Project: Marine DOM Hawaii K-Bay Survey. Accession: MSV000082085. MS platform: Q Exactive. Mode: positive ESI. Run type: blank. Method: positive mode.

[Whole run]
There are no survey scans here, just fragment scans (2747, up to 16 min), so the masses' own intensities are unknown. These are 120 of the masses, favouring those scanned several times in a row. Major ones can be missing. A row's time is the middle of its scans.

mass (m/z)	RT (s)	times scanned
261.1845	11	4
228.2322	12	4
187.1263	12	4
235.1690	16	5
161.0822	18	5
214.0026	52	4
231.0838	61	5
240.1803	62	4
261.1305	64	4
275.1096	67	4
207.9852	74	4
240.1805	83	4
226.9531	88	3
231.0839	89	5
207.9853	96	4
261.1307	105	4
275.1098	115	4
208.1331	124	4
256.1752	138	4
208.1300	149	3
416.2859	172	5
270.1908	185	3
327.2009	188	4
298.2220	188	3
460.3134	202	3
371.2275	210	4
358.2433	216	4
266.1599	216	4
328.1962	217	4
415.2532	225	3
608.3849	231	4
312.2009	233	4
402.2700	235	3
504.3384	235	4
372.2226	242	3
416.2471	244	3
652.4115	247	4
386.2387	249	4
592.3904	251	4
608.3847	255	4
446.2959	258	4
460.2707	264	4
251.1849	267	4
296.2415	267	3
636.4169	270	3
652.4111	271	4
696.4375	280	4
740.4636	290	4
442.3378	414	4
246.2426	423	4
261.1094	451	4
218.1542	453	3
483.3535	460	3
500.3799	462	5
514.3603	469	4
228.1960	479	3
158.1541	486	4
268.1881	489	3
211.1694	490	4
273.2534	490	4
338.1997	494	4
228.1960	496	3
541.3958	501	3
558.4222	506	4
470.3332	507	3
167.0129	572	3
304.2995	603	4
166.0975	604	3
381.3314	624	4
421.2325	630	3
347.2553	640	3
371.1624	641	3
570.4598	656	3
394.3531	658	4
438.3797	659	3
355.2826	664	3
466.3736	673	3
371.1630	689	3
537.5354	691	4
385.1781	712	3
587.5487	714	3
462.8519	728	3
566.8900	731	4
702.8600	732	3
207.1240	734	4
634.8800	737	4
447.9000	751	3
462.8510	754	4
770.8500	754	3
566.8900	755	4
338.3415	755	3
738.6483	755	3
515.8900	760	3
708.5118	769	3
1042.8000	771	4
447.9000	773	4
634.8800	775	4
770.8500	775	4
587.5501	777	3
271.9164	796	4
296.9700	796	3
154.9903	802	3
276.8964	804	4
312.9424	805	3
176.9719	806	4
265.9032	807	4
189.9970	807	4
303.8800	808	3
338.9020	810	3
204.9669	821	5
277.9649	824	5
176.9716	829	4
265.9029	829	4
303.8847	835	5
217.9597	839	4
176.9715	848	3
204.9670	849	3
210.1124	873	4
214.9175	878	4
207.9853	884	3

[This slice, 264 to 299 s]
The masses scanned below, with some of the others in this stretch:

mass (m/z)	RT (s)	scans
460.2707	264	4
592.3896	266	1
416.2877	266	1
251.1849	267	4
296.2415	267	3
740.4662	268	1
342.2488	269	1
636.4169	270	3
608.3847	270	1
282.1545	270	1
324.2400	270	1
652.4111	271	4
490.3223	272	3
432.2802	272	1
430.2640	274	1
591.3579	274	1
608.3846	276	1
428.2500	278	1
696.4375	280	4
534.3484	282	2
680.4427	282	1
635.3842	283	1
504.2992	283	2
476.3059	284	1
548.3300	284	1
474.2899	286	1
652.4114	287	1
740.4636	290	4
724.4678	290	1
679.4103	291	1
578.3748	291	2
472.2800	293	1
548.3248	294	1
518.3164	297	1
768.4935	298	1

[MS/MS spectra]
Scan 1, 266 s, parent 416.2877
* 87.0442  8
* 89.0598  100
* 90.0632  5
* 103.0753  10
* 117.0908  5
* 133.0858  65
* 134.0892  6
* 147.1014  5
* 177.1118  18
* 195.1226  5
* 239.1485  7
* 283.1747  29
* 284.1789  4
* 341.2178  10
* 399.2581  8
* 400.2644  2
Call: Likely formula C18H38O9 ([M+NH4]+, ion C18H42NO9+).
Possible structures for C18H38O9 [M+NH4]+ (probability):
- 3,6,9,12,15,18,21,24-octaoxahexacosan-1-ol, CCOCCOCCOCCOCCOCCOCCOCCOCCO, p=0.41
- other, p=0.59
Assigned peaks:
- 87.0442 C4H7O2+
- 89.0598 C4H9O2+
- 103.0753 C5H11O2+
- 117.0908 C6H13O2+
- 133.0858 C6H13O3+
- 147.1014 C7H15O3+
- 177.1118 C8H17O4+
- 195.1226 C8H19O5+
- 239.1485 C10H23O6+
- 283.1747 C12H27O7+
- 341.2178 C15H33O8+ loss of C3H9NO
- 399.2581 C18H39O9+ loss of NH3

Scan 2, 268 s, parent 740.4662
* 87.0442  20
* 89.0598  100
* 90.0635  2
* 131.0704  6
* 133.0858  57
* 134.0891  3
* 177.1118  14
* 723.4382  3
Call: Likely HO-PEG16-OH, OCCOCCOCCOCCOCCOCCOCCOCCOCCOCCOCCOCCOCCOCCOCCOCCO (C32H66O17, [M+NH4]+).
Possible structures for C32H66O17 [M+NH4]+ (probability):
- HO-PEG16-OH, OCCOCCOCCOCCOCCOCCOCCOCCOCCOCCOCCOCCOCCOCCOCCOCCO, p=0.84
- other, p=0.16
Assigned peaks:
- 87.0442 C4H7O2+
- 89.0598 C4H9O2+
- 131.0704 C6H11O3+
- 133.0858 C6H13O3+
- 177.1118 C8H17O4+

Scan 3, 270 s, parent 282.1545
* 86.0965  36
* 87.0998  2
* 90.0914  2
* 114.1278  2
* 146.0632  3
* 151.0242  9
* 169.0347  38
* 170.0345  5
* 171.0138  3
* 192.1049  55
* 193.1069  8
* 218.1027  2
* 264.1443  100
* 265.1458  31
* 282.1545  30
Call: Best ion formula, uncertain: C11H24NO7+.
Possible structures for C11H23NO7 [M+H]+ (probability):
- 5-(2,3,4,5,6-pentahydroxyhexylamino)pentanoic acid, O=C(O)CCCCNCC(O)C(O)C(O)C(O)CO, p=0.05
- CC(C)C(CO)NC(=O)C(O)C(O)C(O)C(O)CO, p=0.05
- N-butyl-2,3,4,5,6,7-hexahydroxyheptanamide, CCCCNC(=O)C(O)C(O)C(O)C(O)C(O)CO, p=0.04
- other, p=0.86
Assigned peaks:
- 86.0965 C5H12N+
- 151.0242 C4H7O6+
- 169.0347 C4H9O7+
- 264.1443 C11H22NO6+ loss of H2O
- 282.1545 C11H24NO7+ precursor

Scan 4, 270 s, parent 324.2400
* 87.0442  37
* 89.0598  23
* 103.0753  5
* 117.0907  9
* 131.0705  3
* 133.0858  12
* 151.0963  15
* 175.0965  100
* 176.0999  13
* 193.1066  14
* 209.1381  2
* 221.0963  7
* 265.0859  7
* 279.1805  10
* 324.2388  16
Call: Low-mass fragments fit 103.0753 C5H11O2+, 89.0598 C4H9O2+, 87.0442 C4H7O2+. No confident formula. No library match.

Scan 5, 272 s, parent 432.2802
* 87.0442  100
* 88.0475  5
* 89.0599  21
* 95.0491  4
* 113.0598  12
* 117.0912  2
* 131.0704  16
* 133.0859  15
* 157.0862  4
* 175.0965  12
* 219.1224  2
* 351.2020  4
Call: Likely Nonaethylene glycol, OCCOCCOCCOCCOCCOCCOCCOCCOCCO (C18H38O10, [M+NH4]+). Likely class: Organooxygen compounds.
Possible structures for C18H38O10 [M+NH4]+ (probability):
- Nonaethylene glycol, OCCOCCOCCOCCOCCOCCOCCOCCOCCO, p=0.79
- other, p=0.21
Assigned peaks:
- 87.0442 C4H7O2+
- 89.0599 C4H9O2+
- 113.0598 C6H9O2+
- 131.0704 C6H11O3+
- 133.0859 C6H13O3+
- 157.0862 C8H13O3+
- 175.0965 C8H15O4+
- 351.2020 C16H31O8+

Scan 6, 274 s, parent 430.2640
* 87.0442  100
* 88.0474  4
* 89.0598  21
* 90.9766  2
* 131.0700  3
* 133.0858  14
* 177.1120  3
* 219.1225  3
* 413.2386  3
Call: Likely formula C18H36O10 ([M+NH4]+, ion C18H40NO10+).
Possible structures for C18H36O10 [M+NH4]+ (probability):
- CC(=O)OCCOCCOCCOCCOCCOCCOCCOCCO (in silico), p=0.19
- OCCOCCOCCOC=COCCOCCOCCOCCOCCO, p=0.04
- other, p=0.77
Assigned peaks:
- 87.0442 C4H7O2+
- 89.0598 C4H9O2+
- 133.0858 C6H13O3+

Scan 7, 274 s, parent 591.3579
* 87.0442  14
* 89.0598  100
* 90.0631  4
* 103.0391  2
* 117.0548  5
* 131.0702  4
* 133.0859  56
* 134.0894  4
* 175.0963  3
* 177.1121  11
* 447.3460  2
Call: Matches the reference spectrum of HO-PEG13-OH. Formula C26H54O14, ion [M+H]+, structure OCCOCCOCCOCCOCCOCCOCCOCCOCCOCCOCCOCCOCCO. Stereochemistry is not determined.
Assigned peaks:
- 87.0442 C4H7O2+
- 89.0598 C4H9O2+
- 131.0702 C6H11O3+
- 133.0859 C6H13O3+
- 175.0963 C8H15O4+
- 177.1121 C8H17O4+

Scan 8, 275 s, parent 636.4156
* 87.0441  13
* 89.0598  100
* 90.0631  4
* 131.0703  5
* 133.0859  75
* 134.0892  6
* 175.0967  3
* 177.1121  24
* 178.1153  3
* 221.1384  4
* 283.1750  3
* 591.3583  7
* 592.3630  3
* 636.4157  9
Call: Likely formula C28H58O14 ([M+NH4]+, ion C28H62NO14+).
Possible structures for C28H58O14 [M+NH4]+ (probability):
- CCOCCOCCOCCOCCOCCOCCOCCOCCOCCOCCOCCOCCOCCO, p=0.19
- OCCOCCOCCOCCOCCOCCOCCCCOCCOCCOCCOCCOCCOCCO (in silico), p=0.13
- other, p=0.68
Assigned peaks:
- 87.0441 C4H7O2+
- 89.0598 C4H9O2+
- 131.0703 C6H11O3+
- 133.0859 C6H13O3+
- 177.1121 C8H17O4+
- 591.3583 C26H55O14+ loss of C2H7N
- 636.4157 C28H62NO14+ precursor

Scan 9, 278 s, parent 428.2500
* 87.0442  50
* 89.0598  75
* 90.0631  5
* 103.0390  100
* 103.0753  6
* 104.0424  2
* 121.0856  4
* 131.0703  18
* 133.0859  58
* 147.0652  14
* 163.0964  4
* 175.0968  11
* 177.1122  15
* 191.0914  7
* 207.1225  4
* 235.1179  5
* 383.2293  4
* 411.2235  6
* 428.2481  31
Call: Likely formula C18H34O10 ([M+NH4]+, ion C18H38NO10+).
Possible structures for C18H34O10 [M+NH4]+ (probability):
- O=C1COCCOCCOCCOCCOCCOCCOCCOCCO1 (in silico), p=0.19
- other, p=0.81
Assigned peaks:
- 87.0442 C4H7O2+
- 89.0598 C4H9O2+
- 103.0390 C4H7O3+
- 103.0753 C5H11O2+
- 121.0856 C5H13O3+
- 131.0703 C6H11O3+
- 133.0859 C6H13O3+
- 147.0652 C6H11O4+
- 163.0964 C7H15O4+
- 175.0968 C8H15O4+
- 177.1122 C8H17O4+
- 191.0914 C8H15O5+
- 207.1225 C9H19O5+
- 235.1179 C10H19O6+
- 411.2235 C18H35O10+ loss of NH3
- 428.2481 C18H38NO10+ precursor

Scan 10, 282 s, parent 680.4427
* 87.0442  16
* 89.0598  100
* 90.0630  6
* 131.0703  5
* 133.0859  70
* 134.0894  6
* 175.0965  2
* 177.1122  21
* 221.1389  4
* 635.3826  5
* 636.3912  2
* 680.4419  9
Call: Likely formula C30H62O15 ([M+NH4]+, ion C30H66NO15+).
Possible structures for C30H62O15 [M+NH4]+ (probability):
- CCOCCOCCOCCOCCOCCOCCOCCOCCOCCOCCOCCOCCOCCOCCO, p=0.43
- OCCOCCOCCOCCOCCOCCOCCCCOCCOCCOCCOCCOCCOCCOCCO, p=0.17
- other, p=0.40
Assigned peaks:
- 87.0442 C4H7O2+
- 89.0598 C4H9O2+
- 131.0703 C6H11O3+
- 133.0859 C6H13O3+
- 177.1122 C8H17O4+
- 221.1389 C10H21O5+
- 635.3826 C28H59O15+ loss of C2H7N
- 680.4419 C30H66NO15+ precursor

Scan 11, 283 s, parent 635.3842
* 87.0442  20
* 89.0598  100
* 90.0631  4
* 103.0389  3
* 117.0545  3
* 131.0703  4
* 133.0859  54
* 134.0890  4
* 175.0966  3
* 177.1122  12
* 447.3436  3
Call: Likely HO-PEG14-OH, OCCOCCOCCOCCOCCOCCOCCOCCOCCOCCOCCOCCOCCOCCO (C28H58O15, [M+H]+).
Possible structures for C28H58O15 [M+H]+ (probability):
- HO-PEG14-OH, OCCOCCOCCOCCOCCOCCOCCOCCOCCOCCOCCOCCOCCOCCO, p=0.83
- other, p=0.17
Assigned peaks:
- 87.0442 C4H7O2+
- 89.0598 C4H9O2+
- 131.0703 C6H11O3+
- 133.0859 C6H13O3+
- 177.1122 C8H17O4+

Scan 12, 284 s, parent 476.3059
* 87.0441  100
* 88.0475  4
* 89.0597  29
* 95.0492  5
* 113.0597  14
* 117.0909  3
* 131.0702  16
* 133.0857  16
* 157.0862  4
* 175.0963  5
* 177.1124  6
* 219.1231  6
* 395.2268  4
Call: Likely decaethylene glycol, OCCOCCOCCOCCOCCOCCOCCOCCOCCOCCO (C20H42O11, [M+NH4]+).
Possible structures for C20H42O11 [M+NH4]+ (probability):
- decaethylene glycol, OCCOCCOCCOCCOCCOCCOCCOCCOCCOCCO, p=0.73
- COC(COCCOCCOCCOCCOCCOCCOCCOCCO)OC, p=0.03
- other, p=0.24
Assigned peaks:
- 87.0441 C4H7O2+
- 89.0597 C4H9O2+
- 95.0492 C6H7O+
- 113.0597 C6H9O2+
- 131.0702 C6H11O3+
- 133.0857 C6H13O3+
- 175.0963 C8H15O4+
- 177.1124 C8H17O4+
- 219.1231 C10H19O5+

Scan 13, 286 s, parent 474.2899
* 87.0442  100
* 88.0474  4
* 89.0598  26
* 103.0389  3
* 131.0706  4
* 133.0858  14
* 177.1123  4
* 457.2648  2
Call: Likely formula C20H40O11 ([M+NH4]+, ion C20H44NO11+).
Possible structures for C20H40O11 [M+NH4]+ (probability):
- CC(=O)OCCOCCOCCOCCOCCOCCOCCOCCOCCO (in silico), p=0.23
- other, p=0.77
Assigned peaks:
- 87.0442 C4H7O2+
- 89.0598 C4H9O2+
- 133.0858 C6H13O3+
- 177.1123 C8H17O4+

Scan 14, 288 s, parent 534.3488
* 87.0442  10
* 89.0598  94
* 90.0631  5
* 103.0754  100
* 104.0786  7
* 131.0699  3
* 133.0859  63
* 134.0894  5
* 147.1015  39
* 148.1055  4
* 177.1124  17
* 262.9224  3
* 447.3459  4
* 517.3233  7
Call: Likely COCCOCCOCCOCCOCCOCCOCCOCCOCCOCCOCCO (C23H48O12, [M+NH4]+).
Possible structures for C23H48O12 [M+NH4]+ (probability):
- COCCOCCOCCOCCOCCOCCOCCOCCOCCOCCOCCO, p=0.77
- other, p=0.23
Assigned peaks:
- 87.0442 C4H7O2+
- 89.0598 C4H9O2+
- 103.0754 C5H11O2+
- 133.0859 C6H13O3+
- 147.1015 C7H15O3+
- 177.1124 C8H17O4+
- 517.3233 C23H49O12+ loss of NH3

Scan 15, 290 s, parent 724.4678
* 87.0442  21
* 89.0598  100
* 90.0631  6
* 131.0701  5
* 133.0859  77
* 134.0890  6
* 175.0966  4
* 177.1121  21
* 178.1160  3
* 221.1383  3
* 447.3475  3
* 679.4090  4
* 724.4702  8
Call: Best ion formula, uncertain: C32H70NO16+.
Possible structures for C32H66O16 [M+NH4]+ (probability):
- OCCOCCOCCOCCOCCOCCOCCOCCCCOCCOCCOCCOCCOCCOCCOCCO (in silico), p=0.11
- CCOCCOCCOCCOCCOCCOCCOCCOCCOCCOCCOCCOCCOCCOCCOCCO, p=0.04
- other, p=0.85
Assigned peaks:
- 87.0442 C4H7O2+
- 89.0598 C4H9O2+
- 131.0701 C6H11O3+
- 133.0859 C6H13O3+
- 177.1121 C8H17O4+
- 724.4702 C32H70NO16+ precursor

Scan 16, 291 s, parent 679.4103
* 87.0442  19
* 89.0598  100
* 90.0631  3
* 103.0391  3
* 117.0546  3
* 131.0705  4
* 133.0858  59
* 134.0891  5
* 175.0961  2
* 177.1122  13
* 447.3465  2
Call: Likely HO-PEG15-OH, OCCOCCOCCOCCOCCOCCOCCOCCOCCOCCOCCOCCOCCOCCOCCO (C30H62O16, [M+H]+).
Possible structures for C30H62O16 [M+H]+ (probability):
- HO-PEG15-OH, OCCOCCOCCOCCOCCOCCOCCOCCOCCOCCOCCOCCOCCOCCOCCO, p=0.86
- other, p=0.14
Assigned peaks:
- 87.0442 C4H7O2+
- 89.0598 C4H9O2+
- 131.0705 C6H11O3+
- 133.0858 C6H13O3+
- 177.1122 C8H17O4+

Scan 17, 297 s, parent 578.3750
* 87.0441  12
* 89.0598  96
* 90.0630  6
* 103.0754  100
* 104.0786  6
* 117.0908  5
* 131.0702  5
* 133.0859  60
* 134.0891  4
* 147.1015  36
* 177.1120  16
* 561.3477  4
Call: Likely COCCOCCOCCOCCOCCOCCOCCOCCOCCOCCOCCOCCO (C25H52O13, [M+NH4]+).
Possible structures for C25H52O13 [M+NH4]+ (probability):
- COCCOCCOCCOCCOCCOCCOCCOCCOCCOCCOCCOCCO, p=0.70
- other, p=0.30
Assigned peaks:
- 87.0441 C4H7O2+
- 89.0598 C4H9O2+
- 103.0754 C5H11O2+
- 117.0908 C6H13O2+
- 131.0702 C6H11O3+
- 133.0859 C6H13O3+
- 147.1015 C7H15O3+
- 177.1120 C8H17O4+
- 561.3477 C25H53O13+ loss of NH3

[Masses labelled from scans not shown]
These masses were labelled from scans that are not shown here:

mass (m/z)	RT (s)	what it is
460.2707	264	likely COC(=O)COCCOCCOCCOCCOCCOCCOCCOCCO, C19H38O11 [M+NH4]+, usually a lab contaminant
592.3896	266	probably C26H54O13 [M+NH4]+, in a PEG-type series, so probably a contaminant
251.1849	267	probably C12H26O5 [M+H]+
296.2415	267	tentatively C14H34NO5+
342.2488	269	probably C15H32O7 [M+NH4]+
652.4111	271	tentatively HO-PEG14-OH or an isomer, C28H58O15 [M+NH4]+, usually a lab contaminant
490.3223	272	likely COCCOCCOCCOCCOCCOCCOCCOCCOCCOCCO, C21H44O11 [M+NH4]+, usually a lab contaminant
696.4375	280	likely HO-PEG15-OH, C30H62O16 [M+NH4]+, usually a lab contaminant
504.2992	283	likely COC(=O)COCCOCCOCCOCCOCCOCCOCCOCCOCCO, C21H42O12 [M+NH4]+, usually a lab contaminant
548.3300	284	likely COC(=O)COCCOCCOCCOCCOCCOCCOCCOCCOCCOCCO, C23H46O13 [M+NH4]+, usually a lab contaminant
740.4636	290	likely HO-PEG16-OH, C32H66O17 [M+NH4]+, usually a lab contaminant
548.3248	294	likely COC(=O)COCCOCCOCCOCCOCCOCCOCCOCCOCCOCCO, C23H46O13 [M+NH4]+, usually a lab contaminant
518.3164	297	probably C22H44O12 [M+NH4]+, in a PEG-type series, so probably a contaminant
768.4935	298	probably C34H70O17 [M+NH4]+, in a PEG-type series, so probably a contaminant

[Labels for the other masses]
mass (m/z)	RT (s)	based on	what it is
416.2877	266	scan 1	probably C18H38O9 [M+NH4]+
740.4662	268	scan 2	likely HO-PEG16-OH, C32H66O17 [M+NH4]+, usually a lab contaminant
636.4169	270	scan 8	probably C28H58O14 [M+NH4]+, in a PEG-type series, so probably a contaminant
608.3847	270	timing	probably [M+NH4]+ of the molecule that gives 591.3579 (putatively HO-PEG13-OH), usually a lab contaminant
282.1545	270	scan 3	tentatively C11H24NO7+
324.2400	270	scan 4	unknown
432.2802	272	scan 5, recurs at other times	likely Nonaethylene glycol, C18H38O10 [M+NH4]+, usually a lab contaminant (perhaps background, or a peak's tail)
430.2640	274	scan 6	probably C18H36O10 [M+NH4]+, in a PEG-type series, so probably a contaminant
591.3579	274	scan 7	putatively HO-PEG13-OH, C26H54O14 [M+H]+, usually a lab contaminant
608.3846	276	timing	probably [M+NH4]+ of the molecule that gives 591.3579 (putatively HO-PEG13-OH), usually a lab contaminant
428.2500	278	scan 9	probably C18H34O10 [M+NH4]+
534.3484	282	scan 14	likely COCCOCCOCCOCCOCCOCCOCCOCCOCCOCCOCCO, C23H48O12 [M+NH4]+, usually a lab contaminant
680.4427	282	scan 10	probably C30H62O15 [M+NH4]+, in a PEG-type series, so probably a contaminant
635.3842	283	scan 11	likely HO-PEG14-OH, C28H58O15 [M+H]+, usually a lab contaminant
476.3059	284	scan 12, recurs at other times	likely decaethylene glycol, C20H42O11 [M+NH4]+, usually a lab contaminant (perhaps background, or a peak's tail)
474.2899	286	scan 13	probably C20H40O11 [M+NH4]+, in a PEG-type series, so probably a contaminant
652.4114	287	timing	probably [M+NH4]+ of the molecule that gives 635.3842 (likely HO-PEG14-OH), usually a lab contaminant
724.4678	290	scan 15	tentatively C32H70NO16+, in a PEG-type series, so probably a contaminant
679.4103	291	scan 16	likely HO-PEG15-OH, C30H62O16 [M+H]+, usually a lab contaminant
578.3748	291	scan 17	likely COCCOCCOCCOCCOCCOCCOCCOCCOCCOCCOCCOCCO, C25H52O13 [M+NH4]+, usually a lab contaminant
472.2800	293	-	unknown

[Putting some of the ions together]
- At 274 s, 3 masses probably come from one molecule, putatively HO-PEG13-OH (C26H54O14), usually a lab contaminant: 591.3579 [M+H]+, 608.3846 [M+NH4]+ and 608.3847 [M+NH4]+.
- At 283 s, 2 masses probably come from one molecule, likely HO-PEG14-OH (C28H58O15), usually a lab contaminant: 635.3842 [M+H]+ and 652.4114 [M+NH4]+.